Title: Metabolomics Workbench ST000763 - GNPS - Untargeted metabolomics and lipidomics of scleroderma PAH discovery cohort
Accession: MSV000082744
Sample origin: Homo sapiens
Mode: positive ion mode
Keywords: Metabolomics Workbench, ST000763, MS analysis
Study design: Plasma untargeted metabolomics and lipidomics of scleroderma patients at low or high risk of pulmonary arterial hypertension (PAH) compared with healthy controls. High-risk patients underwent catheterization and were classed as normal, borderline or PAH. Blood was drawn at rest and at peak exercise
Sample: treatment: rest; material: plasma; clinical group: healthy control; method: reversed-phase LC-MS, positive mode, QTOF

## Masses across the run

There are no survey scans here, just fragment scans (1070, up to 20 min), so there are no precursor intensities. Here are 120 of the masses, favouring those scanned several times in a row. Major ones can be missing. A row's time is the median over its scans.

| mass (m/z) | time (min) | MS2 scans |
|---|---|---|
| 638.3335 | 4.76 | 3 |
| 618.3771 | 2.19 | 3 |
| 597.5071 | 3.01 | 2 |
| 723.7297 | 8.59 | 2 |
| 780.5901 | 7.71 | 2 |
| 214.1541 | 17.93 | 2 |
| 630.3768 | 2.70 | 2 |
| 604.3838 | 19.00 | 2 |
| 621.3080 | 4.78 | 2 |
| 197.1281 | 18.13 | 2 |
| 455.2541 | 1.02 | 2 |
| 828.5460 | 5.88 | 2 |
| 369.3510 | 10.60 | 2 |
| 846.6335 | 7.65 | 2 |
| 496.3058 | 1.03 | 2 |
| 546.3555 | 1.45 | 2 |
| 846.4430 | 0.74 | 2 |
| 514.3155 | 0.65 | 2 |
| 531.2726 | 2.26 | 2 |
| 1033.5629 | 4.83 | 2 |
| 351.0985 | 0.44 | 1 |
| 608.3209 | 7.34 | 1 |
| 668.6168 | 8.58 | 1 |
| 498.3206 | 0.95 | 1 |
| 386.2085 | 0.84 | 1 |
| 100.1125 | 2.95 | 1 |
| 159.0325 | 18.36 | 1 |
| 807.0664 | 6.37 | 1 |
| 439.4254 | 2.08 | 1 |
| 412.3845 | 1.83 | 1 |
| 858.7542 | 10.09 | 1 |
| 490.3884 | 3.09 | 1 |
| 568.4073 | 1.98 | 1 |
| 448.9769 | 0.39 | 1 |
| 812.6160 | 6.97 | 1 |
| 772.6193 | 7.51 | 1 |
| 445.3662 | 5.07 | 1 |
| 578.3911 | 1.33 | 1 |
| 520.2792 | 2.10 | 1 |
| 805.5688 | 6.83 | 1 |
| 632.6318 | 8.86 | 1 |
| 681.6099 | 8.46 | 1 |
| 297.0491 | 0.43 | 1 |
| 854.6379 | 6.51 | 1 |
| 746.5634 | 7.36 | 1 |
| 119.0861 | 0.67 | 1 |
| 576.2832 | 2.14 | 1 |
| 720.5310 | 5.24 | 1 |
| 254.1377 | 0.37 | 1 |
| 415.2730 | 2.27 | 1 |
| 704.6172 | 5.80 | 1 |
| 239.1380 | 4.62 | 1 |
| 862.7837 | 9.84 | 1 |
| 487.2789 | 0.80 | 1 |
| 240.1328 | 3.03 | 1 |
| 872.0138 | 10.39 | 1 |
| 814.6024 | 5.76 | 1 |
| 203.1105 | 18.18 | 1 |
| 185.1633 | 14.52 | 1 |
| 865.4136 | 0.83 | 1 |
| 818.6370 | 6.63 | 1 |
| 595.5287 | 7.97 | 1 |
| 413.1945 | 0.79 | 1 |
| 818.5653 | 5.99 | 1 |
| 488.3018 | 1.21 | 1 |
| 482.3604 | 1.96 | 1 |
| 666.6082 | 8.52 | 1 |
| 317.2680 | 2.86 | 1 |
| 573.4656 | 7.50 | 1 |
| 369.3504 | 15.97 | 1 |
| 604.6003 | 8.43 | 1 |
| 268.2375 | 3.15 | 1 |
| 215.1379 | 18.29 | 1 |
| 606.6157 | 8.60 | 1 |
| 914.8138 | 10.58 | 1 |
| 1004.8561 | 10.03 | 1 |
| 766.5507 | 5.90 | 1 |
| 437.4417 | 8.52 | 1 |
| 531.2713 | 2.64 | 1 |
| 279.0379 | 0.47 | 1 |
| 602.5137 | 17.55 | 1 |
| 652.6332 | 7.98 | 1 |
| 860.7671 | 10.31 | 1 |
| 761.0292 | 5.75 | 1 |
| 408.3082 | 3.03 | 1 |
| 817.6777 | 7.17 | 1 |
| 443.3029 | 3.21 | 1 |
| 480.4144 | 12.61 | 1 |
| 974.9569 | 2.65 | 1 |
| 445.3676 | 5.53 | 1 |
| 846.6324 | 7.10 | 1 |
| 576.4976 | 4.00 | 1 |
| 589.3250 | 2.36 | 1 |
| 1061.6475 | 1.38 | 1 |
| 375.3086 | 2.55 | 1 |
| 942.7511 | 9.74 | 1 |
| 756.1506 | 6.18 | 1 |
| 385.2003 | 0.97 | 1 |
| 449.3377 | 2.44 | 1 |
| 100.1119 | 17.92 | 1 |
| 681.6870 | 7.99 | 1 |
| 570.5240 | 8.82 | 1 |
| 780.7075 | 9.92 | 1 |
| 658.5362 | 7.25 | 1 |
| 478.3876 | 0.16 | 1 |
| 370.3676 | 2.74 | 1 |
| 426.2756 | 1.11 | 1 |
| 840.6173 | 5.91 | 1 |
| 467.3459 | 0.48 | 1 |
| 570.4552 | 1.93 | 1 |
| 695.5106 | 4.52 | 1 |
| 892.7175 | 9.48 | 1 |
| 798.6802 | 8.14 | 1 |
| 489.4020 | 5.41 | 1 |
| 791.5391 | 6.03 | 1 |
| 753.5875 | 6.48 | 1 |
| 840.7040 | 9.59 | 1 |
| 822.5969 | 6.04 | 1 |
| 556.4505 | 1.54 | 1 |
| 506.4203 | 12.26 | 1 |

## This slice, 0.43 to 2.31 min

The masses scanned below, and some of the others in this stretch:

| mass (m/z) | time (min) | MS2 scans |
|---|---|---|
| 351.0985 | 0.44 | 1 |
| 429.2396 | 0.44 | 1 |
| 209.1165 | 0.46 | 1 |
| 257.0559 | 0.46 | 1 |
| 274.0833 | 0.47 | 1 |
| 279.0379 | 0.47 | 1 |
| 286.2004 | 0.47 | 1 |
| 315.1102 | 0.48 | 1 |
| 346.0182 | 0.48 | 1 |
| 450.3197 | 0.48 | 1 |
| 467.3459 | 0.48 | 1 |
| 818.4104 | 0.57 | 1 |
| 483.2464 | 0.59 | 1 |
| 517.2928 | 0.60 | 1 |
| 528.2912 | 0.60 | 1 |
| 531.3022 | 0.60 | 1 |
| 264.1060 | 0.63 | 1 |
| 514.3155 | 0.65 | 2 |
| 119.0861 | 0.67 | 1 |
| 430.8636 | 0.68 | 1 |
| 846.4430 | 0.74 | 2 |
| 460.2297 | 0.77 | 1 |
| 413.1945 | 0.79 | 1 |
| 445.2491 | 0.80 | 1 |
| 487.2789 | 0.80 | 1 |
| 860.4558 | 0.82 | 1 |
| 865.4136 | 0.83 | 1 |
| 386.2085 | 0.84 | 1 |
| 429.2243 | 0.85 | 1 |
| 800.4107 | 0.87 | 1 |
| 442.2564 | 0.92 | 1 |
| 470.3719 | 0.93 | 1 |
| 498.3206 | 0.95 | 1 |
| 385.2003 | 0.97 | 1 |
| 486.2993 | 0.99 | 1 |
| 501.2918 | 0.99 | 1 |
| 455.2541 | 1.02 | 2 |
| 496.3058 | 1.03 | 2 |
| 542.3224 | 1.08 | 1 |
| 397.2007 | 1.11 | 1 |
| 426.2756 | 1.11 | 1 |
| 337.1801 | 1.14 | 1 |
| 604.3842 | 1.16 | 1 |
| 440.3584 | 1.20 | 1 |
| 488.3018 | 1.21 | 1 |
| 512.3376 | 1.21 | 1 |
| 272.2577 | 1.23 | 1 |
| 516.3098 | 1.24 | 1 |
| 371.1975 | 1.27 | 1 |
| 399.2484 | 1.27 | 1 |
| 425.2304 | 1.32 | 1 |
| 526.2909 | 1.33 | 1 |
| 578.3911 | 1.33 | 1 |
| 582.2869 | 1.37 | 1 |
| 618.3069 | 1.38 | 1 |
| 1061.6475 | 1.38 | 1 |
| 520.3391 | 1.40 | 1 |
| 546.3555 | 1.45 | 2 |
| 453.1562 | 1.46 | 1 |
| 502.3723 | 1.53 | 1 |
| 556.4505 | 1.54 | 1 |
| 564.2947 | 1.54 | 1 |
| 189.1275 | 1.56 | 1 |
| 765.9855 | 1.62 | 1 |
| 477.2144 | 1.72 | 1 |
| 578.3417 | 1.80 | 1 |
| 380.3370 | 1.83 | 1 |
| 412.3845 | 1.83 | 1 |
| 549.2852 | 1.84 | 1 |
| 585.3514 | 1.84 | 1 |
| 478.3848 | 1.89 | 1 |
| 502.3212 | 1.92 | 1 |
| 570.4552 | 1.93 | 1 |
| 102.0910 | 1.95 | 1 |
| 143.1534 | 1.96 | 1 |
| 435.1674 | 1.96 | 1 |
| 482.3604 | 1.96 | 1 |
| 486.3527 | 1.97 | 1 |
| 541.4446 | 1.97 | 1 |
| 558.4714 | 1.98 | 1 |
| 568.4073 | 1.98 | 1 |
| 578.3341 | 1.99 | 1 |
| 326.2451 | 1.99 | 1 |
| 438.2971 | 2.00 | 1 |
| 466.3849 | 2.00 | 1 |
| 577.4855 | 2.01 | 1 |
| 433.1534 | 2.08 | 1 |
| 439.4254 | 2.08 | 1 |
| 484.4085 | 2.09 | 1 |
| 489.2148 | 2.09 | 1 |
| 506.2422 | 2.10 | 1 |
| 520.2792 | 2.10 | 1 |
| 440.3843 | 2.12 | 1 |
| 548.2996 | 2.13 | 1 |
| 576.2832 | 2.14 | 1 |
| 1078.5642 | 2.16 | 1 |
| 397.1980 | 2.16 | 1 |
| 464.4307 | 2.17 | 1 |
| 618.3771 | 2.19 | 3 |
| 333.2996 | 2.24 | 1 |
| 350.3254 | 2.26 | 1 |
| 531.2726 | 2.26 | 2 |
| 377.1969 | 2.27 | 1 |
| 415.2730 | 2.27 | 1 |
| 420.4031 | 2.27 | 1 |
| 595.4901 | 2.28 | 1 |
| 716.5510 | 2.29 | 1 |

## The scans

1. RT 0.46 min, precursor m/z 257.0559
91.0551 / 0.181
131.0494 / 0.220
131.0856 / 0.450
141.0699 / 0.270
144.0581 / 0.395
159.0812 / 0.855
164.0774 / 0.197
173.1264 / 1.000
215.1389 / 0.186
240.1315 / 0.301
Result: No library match. Formula: undetermined. Low-mass fragments fit 131.0856 C10H11+, 91.0551 C7H7+. Commonly read as 91.0551 (benzyl or tropylium), though other structures fit.

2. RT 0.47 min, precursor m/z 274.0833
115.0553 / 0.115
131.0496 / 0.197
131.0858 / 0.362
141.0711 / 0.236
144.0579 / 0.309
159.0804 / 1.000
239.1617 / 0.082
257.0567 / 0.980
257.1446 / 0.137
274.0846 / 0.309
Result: Tentative composition C11H17NO5P+. Estimated probability 0.63.
Fragment ions: 274.0846 precursor | 257.0567 C11H14O5P+ | 141.0711 C11H9+ | 131.0858 C10H11+ | 131.0496 C9H7O+ | 115.0553 C9H7+

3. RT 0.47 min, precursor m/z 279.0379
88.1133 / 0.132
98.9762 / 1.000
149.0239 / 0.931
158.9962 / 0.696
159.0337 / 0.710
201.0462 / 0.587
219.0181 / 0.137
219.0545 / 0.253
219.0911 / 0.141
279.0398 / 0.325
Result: Probably not a sample metabolite as such: calcium adduct ion, CaC8H15O8+. Estimated probability 0.75.

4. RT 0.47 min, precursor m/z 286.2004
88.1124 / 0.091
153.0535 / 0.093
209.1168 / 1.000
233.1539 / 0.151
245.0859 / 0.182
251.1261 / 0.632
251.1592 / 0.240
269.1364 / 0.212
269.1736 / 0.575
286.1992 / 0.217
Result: The ion is C15H28NO4+. Estimated probability 0.99.
Fragment ions: 286.1992 precursor | 269.1736 C15H25O4+ | 233.1539 C15H21O2+ | 209.1168 C12H17O3+ | 88.1124 C5H14N+

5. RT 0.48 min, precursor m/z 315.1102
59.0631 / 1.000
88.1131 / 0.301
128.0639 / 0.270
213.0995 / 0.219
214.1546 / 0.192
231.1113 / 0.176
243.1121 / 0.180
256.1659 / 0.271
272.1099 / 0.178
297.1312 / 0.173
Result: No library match. Formula: undetermined. Low-mass fragments fit 88.1131 C5H14N+.

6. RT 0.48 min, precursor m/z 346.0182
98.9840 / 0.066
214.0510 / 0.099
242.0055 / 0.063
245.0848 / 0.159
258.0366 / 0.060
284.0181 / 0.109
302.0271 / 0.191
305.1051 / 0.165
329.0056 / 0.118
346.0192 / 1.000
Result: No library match. Formula: undetermined.

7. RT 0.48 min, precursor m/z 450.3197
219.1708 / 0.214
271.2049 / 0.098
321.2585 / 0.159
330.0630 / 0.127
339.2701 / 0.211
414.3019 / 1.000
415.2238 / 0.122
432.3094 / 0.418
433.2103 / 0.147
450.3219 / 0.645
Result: [M+H]+ of C26H43NO5; probably glycodeoxycholic acid, CC(CCC(=O)NCC(=O)O)C1CCC2C3CCC4CC(O)CCC4(C)C3CC(O)C12C or a near isomer. Estimated probability 0.89. Class: Steroids and steroid derivatives.
Fragment ions: 450.3219 precursor | 432.3094 C26H42NO4+ | 414.3019 C26H40NO3+ | 339.2701 C24H35O+ | 321.2585 C24H33+ | 271.2049 C19H27O+
Chance of each structure for C26H43NO5 [M+H]+: glycodeoxycholic acid, CC(CCC(=O)NCC(=O)O)C1CCC2C3CCC4CC(O)CCC4(C)C3CC(O)C12C 0.38 | Glycohyodeoxycholic acid, CC(CCC(=O)NCC(=O)O)C1CCC2C3CC(O)C4CC(O)CCC4(C)C3CCC12C 0.06 | CC(CCC(=O)O)C1CCC2C3CCC4CC(OC(=O)CN)CCC4(C)C3CC(O)C12C 0.03 | none of these 0.53

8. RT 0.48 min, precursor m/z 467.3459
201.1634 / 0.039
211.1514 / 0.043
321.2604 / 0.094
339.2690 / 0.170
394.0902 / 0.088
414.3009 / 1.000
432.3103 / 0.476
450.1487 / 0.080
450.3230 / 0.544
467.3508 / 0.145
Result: Comes out with scan 7, and the two masses fit one molecule, C26H43NO5, as [M+H]+ there and [M+NH4]+ here. That would make the ion C26H47N2O5+.
Fragment ions: 467.3508 precursor | 450.3230 C26H44NO5+ | 432.3103 C26H42NO4+ | 414.3009 C26H40NO3+ | 339.2690 C24H35O+ | 321.2604 C24H33+
Chance of each structure for C26H43NO5 [M+NH4]+: Glycohyodeoxycholic acid, CC(CCC(=O)NCC(=O)O)C1CCC2C3CC(O)C4CC(O)CCC4(C)C3CCC12C 0.10 | Glycoursodeoxycholic acid, CC(CCC(=O)NCC(=O)O)C1CCC2C3C(O)CC4CC(O)CCC4(C)C3CCC12C 0.09 | glycodeoxycholic acid, CC(CCC(=O)NCC(=O)O)C1CCC2C3CCC4CC(O)CCC4(C)C3CC(O)C12C 0.07 | none of these 0.74

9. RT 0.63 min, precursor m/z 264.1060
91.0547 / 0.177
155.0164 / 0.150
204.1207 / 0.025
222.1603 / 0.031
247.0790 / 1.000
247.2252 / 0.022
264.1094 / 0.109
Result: The ion is C14H18NO2S+. Estimated probability 0.98. Class: Benzene and substituted derivatives.
Fragment ions: 247.0790 C14H15O2S+ | 155.0164 C7H7O2S+ | 91.0547 C7H7+

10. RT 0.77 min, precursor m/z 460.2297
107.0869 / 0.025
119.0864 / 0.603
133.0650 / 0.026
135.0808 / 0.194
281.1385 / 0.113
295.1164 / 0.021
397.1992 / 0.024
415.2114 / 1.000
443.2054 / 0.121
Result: Ion C25H34NO7+, likely [M+NH4]+ of C25H30O7; structure open. Estimated probability 0.94.
Fragment ions: 443.2054 C25H31O7+ | 415.2114 C24H31O6+ | 281.1385 C15H21O5+ | 135.0808 C9H11O+ | 119.0864 C9H11+

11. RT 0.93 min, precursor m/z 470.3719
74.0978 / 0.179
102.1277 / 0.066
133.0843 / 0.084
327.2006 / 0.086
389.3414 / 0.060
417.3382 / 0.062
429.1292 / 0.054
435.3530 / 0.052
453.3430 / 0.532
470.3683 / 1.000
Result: Ion C23H52NO8+, likely [M+NH4]+ of C23H48O8; structure open. Estimated probability 0.95. Class: Organooxygen compounds.
Fragment ions: 470.3683 precursor | 453.3430 C23H49O8+ | 327.2006 C14H31O8+
Chance of each structure for C23H48O8 [M+NH4]+: CCCCCCCCCOCCOCCOCCOCCOCCOCCOCCO 0.45 | none of these 0.55

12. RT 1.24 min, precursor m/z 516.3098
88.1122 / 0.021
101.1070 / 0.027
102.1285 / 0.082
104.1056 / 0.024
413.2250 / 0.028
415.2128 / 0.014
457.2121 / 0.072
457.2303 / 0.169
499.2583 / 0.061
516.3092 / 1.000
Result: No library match. Formula: undetermined. Low-mass fragments fit 102.1285 C6H16N+, 101.1070 C5H13N2+, 88.1122 C5H14N+.

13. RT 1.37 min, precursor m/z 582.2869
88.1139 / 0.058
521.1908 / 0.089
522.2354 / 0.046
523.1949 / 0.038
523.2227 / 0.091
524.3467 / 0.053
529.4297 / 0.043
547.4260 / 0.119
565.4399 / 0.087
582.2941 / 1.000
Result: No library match. Formula: undetermined.

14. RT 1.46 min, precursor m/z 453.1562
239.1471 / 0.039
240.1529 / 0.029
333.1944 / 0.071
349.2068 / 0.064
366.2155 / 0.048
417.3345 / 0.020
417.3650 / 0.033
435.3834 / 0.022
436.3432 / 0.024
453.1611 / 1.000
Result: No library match. Formula: undetermined.

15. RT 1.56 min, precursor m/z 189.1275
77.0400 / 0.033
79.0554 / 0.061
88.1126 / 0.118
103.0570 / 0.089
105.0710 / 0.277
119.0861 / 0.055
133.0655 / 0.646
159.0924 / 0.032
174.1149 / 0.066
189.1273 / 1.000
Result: The ion is C13H17O+. Estimated probability 0.99.
Fragment ions: 189.1273 precursor | 133.0655 C9H9O+ | 119.0861 C9H11+ | 105.0710 C8H9+ | 79.0554 C6H7+
Chance of each structure for C13H16O [M+H]+: 1-(4-ethylphenyl)-3-methylbut-2-en-1-one, CCc1ccc(C(=O)C=C(C)C)cc1 0.12 | none of these 0.88

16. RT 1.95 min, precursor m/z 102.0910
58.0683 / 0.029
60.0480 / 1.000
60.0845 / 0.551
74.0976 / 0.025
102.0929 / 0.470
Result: Tentative composition C5H12NO+.

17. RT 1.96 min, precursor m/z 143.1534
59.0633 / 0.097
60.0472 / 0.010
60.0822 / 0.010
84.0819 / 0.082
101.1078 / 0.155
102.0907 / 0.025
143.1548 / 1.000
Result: Ion C8H19N2+, likely [M+H]+ of C8H18N2; structure open. Estimated probability 0.87.
Fragment ions: 143.1548 precursor | 101.1078 C5H13N2+ | 84.0819 C5H10N+
Chance of each structure for C8H18N2 [M+H]+: N,N'-di(propan-2-yl)ethene-1,2-diamine, CC(C)NC=CNC(C)C 0.06 | N,N'-di(propan-2-yl)ethanimidamide, CC(=NC(C)C)NC(C)C 0.06 | none of these 0.88

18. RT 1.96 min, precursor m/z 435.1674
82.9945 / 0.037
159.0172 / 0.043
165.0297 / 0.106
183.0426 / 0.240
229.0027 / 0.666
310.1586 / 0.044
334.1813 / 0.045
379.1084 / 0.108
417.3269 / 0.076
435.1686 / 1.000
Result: Ion C19H33O7P2+, likely [M+H]+ of C19H32O7P2; structure open. Estimated probability 0.78.
Fragment ions: 435.1686 precursor | 379.1084 C15H25O7P2+ | 229.0027 C5H11O6P2+
Chance of each structure for C19H32O7P2 [M+H]+: CC(C)(C)c1ccc(OP2OCC(CO)(COP(O)O)CO2)c(C(C)(C)C)c1 (in silico) 0.18 | none of these 0.82

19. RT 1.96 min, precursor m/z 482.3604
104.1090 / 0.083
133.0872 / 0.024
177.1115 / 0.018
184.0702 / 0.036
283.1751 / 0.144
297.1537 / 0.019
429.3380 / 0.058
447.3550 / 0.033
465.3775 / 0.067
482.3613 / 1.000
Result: Tentative composition C24H53NO6P+.

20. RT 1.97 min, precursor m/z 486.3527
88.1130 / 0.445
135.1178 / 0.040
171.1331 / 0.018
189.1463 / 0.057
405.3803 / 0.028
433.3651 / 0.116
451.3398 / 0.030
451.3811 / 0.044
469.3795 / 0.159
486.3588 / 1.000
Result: Tentative composition C28H49NNaO4+. This ion alone may not settle the call. Estimated probability 0.55.
Fragment ions: 486.3588 precursor | 433.3651 C28H49O3+ | 135.1178 C10H15+ | 88.1130 C5H14N+

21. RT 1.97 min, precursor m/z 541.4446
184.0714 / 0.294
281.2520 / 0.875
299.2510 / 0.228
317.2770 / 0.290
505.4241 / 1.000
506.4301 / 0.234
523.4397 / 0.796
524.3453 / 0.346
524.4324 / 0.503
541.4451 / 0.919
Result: Tentative composition C32H61O6+.

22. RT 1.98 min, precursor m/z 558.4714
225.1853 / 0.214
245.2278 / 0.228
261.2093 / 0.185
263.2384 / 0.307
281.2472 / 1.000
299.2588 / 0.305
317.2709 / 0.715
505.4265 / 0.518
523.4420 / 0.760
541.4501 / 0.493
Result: Tentative composition C32H64NO6+. Estimated probability 0.89.
Fragment ions: 541.4501 C32H61O6+ | 505.4265 C32H57O4+ | 317.2709 C18H37O4+ | 299.2588 C18H35O3+ | 281.2472 C18H33O2+ | 263.2384 C18H31O+ | 261.2093 C17H27NO+• | 245.2278 C18H29+ | 225.1853 C14H25O2+

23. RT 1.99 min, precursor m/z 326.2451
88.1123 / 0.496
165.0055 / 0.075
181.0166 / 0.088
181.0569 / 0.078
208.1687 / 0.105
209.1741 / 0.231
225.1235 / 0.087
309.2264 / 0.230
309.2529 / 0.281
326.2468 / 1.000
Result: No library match. Formula: undetermined. Low-mass fragments fit 88.1123 C5H14N+.

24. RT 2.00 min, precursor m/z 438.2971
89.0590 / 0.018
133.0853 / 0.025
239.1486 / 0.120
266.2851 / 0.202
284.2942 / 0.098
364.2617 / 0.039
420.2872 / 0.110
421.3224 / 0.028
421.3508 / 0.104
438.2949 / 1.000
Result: Tentative composition C21H45NO6P+. Estimated probability 0.53.
Fragment ions: 438.2949 precursor | 420.2872 C21H43NO5P+ | 364.2617 C18H39NO4P+ | 284.2942 C18H38NO+ | 266.2851 C18H36N+

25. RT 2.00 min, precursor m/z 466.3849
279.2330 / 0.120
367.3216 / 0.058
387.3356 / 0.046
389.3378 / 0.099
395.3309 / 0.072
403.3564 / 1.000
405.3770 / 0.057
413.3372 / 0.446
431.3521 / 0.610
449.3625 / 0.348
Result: A weak lead: FA 28:4;O2, C28H48O4, [M+NH4]+. Estimated probability 0.58.
Fragment ions: 449.3625 C28H49O4+ | 431.3521 C28H47O3+ | 403.3564 C27H47O2+ | 395.3309 C28H43O+ | 367.3216 C23H43O3+ | 279.2330 C18H31O2+

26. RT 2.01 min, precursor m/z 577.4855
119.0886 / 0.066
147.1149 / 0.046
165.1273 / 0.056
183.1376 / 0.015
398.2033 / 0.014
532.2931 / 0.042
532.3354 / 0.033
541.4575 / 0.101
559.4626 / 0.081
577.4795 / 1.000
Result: Tentative composition C36H65O5+. A better scan would help confirm this.

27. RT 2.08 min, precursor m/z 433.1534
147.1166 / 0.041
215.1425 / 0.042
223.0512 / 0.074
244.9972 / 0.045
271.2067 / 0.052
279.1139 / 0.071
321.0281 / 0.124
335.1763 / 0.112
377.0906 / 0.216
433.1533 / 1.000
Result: Ion C24H27NaO4P+, likely [M+Na]+ of C24H27O4P; structure open. This ion alone may not settle the call. Estimated probability 0.76.
Fragment ions: 433.1533 precursor | 377.0906 C20H19NaO4P+ | 321.0281 C16H11NaO4P+ | 244.9972 C10H7NaO4P+ | 147.1166 C11H15+

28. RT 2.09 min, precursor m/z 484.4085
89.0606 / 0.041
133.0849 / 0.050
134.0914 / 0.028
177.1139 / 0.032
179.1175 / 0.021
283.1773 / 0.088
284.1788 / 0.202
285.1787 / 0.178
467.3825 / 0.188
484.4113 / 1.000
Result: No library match. Formula: undetermined. Precursor loses NH3 to 467.3825. Low-mass fragments fit 89.0606 C4H9O2+. Commonly read as 89.0606 (polyethylene glycol unit), though other structures fit.

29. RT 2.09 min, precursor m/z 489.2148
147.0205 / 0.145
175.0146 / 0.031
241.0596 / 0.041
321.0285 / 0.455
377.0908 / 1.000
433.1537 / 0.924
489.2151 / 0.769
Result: Tentative composition C23H39O7P2+. This ion alone may not settle the call. Estimated probability 0.80.
Fragment ions: 489.2151 precursor | 433.1537 C19H31O7P2+ | 377.0908 C15H23O7P2+ | 321.0285 C11H15O7P2+ | 147.0205 C5H8O3P+

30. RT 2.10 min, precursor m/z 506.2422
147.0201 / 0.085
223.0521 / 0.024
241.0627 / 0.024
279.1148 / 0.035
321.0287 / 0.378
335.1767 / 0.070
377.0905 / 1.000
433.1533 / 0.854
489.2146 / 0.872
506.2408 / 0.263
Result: Ion C23H42NO7P2+, likely [M+NH4]+ of C23H38O7P2; structure open. Estimated probability 0.81.
Fragment ions: 506.2408 precursor | 489.2146 C23H39O7P2+ | 433.1533 C19H31O7P2+ | 377.0905 C15H23O7P2+ | 321.0287 C11H15O7P2+ | 147.0201 C5H8O3P+
Chance of each structure for C23H38O7P2 [M+NH4]+: CC(C)(C)c1cc(C(C)(C)C)c(OP2OCC3(CO2)COP(=O)(O)OC3)c(C(C)(C)C)c1 (in silico) 0.18 | none of these 0.82

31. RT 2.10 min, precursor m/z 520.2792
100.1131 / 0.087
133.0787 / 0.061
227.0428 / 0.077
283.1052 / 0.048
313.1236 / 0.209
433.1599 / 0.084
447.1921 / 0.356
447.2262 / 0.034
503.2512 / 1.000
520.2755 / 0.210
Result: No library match. Formula: undetermined. Low-mass fragments fit 100.1131 C6H14N+.

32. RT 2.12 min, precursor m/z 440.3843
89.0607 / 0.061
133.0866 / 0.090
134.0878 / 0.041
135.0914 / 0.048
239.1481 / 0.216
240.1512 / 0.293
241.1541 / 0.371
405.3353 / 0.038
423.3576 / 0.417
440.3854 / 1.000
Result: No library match. Formula: undetermined. Precursor loses NH3 to 423.3576. Low-mass fragments fit 135.0914 C8H11N2+, 133.0866 C6H13O3+, 89.0607 C4H9O2+. Commonly read as 133.0866 (polyethylene glycol unit), though other structures fit.

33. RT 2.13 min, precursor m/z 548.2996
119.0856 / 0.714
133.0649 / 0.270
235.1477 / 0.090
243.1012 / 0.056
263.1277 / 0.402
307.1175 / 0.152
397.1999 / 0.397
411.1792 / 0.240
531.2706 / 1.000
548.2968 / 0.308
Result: Ion C33H42NO6+, likely [M+NH4]+ of C33H38O6; structure open. Estimated probability 0.89.
Fragment ions: 548.2968 precursor | 531.2706 C33H39O6+ | 411.1792 C24H27O6+ | 397.1999 C24H29O5+ | 307.1175 C16H19O6+ | 263.1277 C15H19O4+ | 243.1012 C15H15O3+ | 235.1477 C18H19+ | 133.0649 C9H9O+ | 119.0856 C9H11+

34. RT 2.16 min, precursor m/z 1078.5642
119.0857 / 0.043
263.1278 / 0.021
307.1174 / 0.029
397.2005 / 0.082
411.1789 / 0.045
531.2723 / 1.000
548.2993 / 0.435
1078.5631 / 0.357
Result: Appears at about the same time as scan 33, and together they fit one molecule, C33H38O6, as [M+NH4]+ there and [2M+NH4]+ here. That would make the ion C66H80NO12+.

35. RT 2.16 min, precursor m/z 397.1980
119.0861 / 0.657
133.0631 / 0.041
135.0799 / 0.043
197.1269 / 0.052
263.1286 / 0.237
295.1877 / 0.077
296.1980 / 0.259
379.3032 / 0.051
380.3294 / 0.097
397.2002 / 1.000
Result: Tentative composition C24H29O5+. A better scan would help confirm this. Estimated probability 0.89.
Fragment ions: 397.2002 precursor | 263.1286 C15H19O4+ | 135.0799 C9H11O+ | 119.0861 C9H11+
Chance of each structure for C24H30O6 [M+H-H2O]+: Dimethyldibenzylidene sorbitol, Cc1ccc(C2OC3COC(c4ccc(C)c(C)c4)OC3C(C(O)CO)O2)cc1C 0.17 | Cc1ccc(C)c(C2OC3COC(c4cc(C)ccc4C)OC3C(C(O)CO)O2)c1 0.06 | none of these 0.77

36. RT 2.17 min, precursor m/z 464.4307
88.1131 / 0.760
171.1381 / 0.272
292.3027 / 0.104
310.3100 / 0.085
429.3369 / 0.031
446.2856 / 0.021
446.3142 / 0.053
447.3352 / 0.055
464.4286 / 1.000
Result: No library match. Formula: undetermined. Low-mass fragments fit 88.1131 C5H14N+.

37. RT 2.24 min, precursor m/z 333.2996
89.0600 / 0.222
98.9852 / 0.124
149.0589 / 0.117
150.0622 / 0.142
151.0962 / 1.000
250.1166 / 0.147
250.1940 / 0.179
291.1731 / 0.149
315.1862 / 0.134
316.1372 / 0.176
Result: Ion C19H41O4+, likely [M+H]+ of C19H40O4; structure open.

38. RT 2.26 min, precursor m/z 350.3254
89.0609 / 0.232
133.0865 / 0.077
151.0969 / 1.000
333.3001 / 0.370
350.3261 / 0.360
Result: Comes out with scan 37, and the two masses fit one molecule, C19H40O4, as [M+H]+ there and [M+NH4]+ here. Tentatively 2-[2-(2-tridecoxyethoxy)ethoxy]ethanol, CCCCCCCCCCCCCOCCOCCOCCO or a related isomer (C19H40O4, [M+NH4]+). Estimated probability 0.51. Class: Organooxygen compounds.
Fragment ions: 350.3261 precursor | 333.3001 C19H41O4+ | 151.0969 C6H15O4+

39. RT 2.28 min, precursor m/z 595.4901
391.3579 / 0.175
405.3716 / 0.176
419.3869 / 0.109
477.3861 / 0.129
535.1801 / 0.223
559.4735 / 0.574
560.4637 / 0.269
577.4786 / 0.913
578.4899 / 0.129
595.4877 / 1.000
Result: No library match. Formula: undetermined. Precursor loses H2O to 577.4786, 2 H2O to 559.4735.

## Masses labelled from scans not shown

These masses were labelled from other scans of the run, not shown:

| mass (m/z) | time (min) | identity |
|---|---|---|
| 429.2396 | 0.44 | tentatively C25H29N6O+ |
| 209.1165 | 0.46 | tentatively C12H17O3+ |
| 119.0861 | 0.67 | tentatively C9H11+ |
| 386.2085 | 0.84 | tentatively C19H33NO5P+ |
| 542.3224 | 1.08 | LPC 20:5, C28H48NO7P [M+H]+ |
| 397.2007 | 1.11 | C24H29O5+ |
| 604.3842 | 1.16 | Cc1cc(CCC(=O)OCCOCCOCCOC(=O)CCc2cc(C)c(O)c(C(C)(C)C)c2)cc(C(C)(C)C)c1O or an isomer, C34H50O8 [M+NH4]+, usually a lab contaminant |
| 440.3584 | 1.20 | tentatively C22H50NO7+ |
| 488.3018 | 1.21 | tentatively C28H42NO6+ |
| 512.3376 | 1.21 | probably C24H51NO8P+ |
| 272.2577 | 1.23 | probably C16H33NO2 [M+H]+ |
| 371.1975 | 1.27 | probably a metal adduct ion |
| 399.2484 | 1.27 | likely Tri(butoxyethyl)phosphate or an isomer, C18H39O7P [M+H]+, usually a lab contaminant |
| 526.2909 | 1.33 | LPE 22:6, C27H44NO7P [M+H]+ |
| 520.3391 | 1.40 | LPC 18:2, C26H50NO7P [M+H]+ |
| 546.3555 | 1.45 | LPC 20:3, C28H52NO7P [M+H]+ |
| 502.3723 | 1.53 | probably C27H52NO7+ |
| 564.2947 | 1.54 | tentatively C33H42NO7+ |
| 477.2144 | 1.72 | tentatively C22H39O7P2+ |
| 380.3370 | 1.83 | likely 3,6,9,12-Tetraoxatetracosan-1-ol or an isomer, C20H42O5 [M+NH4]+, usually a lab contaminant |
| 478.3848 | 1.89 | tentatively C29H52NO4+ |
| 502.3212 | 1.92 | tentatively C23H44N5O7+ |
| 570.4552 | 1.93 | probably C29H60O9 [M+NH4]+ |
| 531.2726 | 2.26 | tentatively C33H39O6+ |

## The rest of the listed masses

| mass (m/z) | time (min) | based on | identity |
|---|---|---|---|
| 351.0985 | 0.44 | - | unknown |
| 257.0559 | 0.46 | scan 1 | unknown |
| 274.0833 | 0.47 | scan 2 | tentatively C11H17NO5P+ |
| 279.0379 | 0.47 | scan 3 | probably a calcium adduct ion |
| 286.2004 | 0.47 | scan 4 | C15H28NO4+ |
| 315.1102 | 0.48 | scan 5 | unknown |
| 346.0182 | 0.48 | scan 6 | unknown |
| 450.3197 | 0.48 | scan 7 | likely glycodeoxycholic acid or an isomer, C26H43NO5 [M+H]+ |
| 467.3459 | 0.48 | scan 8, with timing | probably [M+NH4]+ of the molecule that gives 450.3197 (likely glycodeoxycholic acid or an isomer) |
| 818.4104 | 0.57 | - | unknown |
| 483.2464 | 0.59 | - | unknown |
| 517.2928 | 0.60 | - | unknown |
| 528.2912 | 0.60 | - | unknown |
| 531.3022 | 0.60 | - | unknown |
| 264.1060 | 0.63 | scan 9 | C14H18NO2S+ |
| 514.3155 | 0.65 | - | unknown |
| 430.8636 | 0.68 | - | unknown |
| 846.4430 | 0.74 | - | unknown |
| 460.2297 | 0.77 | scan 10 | probably C25H30O7 [M+NH4]+ |
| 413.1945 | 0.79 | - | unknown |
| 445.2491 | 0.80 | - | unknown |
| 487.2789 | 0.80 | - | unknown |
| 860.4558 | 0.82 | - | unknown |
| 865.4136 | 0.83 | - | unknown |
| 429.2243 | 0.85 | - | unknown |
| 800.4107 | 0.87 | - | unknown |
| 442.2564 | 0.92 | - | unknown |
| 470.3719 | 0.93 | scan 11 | probably C23H48O8 [M+NH4]+ |
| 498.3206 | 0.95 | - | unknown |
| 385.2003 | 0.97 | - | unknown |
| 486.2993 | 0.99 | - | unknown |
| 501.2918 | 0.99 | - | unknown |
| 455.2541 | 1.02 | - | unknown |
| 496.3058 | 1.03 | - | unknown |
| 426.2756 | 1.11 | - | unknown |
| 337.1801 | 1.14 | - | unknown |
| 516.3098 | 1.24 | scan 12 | unknown |
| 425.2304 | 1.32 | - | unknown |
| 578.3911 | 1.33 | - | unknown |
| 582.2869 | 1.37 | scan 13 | unknown |
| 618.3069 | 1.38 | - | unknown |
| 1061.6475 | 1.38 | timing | probably [2M+Na]+ of the molecule that gives 520.3391 (LPC 18:2) |
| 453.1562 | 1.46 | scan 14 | unknown |
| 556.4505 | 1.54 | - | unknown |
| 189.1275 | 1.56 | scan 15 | C13H17O+ |
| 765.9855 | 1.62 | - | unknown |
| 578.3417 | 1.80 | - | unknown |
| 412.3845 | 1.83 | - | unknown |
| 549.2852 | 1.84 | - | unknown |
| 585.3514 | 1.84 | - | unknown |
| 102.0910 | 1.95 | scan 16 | tentatively C5H12NO+ |
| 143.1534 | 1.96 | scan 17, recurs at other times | probably C8H18N2 [M+H]+ (perhaps background, or a peak's tail) |
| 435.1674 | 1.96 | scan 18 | probably C19H32O7P2 [M+H]+ |
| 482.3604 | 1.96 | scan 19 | tentatively C24H53NO6P+ |
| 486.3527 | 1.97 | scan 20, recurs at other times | tentatively C28H49NNaO4+ (perhaps background, or a peak's tail) |
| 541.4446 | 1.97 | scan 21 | tentatively C32H61O6+ |
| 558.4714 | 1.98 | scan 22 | tentatively C32H64NO6+ |
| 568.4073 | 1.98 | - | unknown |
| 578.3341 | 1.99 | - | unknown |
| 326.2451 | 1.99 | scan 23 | unknown |
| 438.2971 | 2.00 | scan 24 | tentatively C21H45NO6P+ |
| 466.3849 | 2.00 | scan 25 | tentatively FA 28:4;O2, C28H48O4 [M+NH4]+ |
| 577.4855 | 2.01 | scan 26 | tentatively C36H65O5+ |
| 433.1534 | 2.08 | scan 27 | probably C24H27O4P [M+Na]+ |
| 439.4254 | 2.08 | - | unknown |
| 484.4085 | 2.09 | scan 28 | unknown |
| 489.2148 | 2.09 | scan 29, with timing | probably [M+H]+ of the molecule that gives 506.2422 (C23H38O7P2) |
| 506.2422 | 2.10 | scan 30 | probably C23H38O7P2 [M+NH4]+ |
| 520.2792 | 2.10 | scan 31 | unknown |
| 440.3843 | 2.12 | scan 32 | unknown |
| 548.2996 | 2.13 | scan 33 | probably C33H38O6 [M+NH4]+ |
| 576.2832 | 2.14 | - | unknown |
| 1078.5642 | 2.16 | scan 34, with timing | probably [2M+NH4]+ of the molecule that gives 548.2996 (C33H38O6) |
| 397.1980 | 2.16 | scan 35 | tentatively C24H29O5+ |
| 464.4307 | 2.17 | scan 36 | unknown |
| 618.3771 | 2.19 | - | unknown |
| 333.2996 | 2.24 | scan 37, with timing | probably [M+H]+ of the molecule that gives 350.3254 (tentatively 2-[2-(2-tridecoxyethoxy)ethoxy]ethanol or an isomer), usually a lab contaminant |
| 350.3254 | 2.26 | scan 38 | tentatively 2-[2-(2-tridecoxyethoxy)ethoxy]ethanol or an isomer, C19H40O4 [M+NH4]+, usually a lab contaminant |
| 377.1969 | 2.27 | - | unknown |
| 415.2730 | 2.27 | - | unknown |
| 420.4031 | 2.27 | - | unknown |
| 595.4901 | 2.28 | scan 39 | unknown |
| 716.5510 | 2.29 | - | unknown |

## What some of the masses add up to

- At 0.48 min, 2 masses probably come from one molecule, likely glycodeoxycholic acid or an isomer (C26H43NO5): 450.3197 [M+H]+ and 467.3459 [M+NH4]+.
- At 1.40 min, 2 masses probably come from one molecule, LPC 18:2 (C26H50NO7P): 520.3391 [M+H]+ and 1061.6475 [2M+Na]+.
- At 2.10 min, 2 masses probably come from one molecule, C23H38O7P2: 506.2422 [M+NH4]+ and 489.2148 [M+H]+.
- At 2.13 min, 2 masses probably come from one molecule, C33H38O6: 548.2996 [M+NH4]+ and 1078.5642 [2M+NH4]+.
- At 2.26 min, 2 masses probably come from one molecule, tentatively 2-[2-(2-tridecoxyethoxy)ethoxy]ethanol or an isomer (C19H40O4), usually a lab contaminant: 350.3254 [M+NH4]+ and 333.2996 [M+H]+.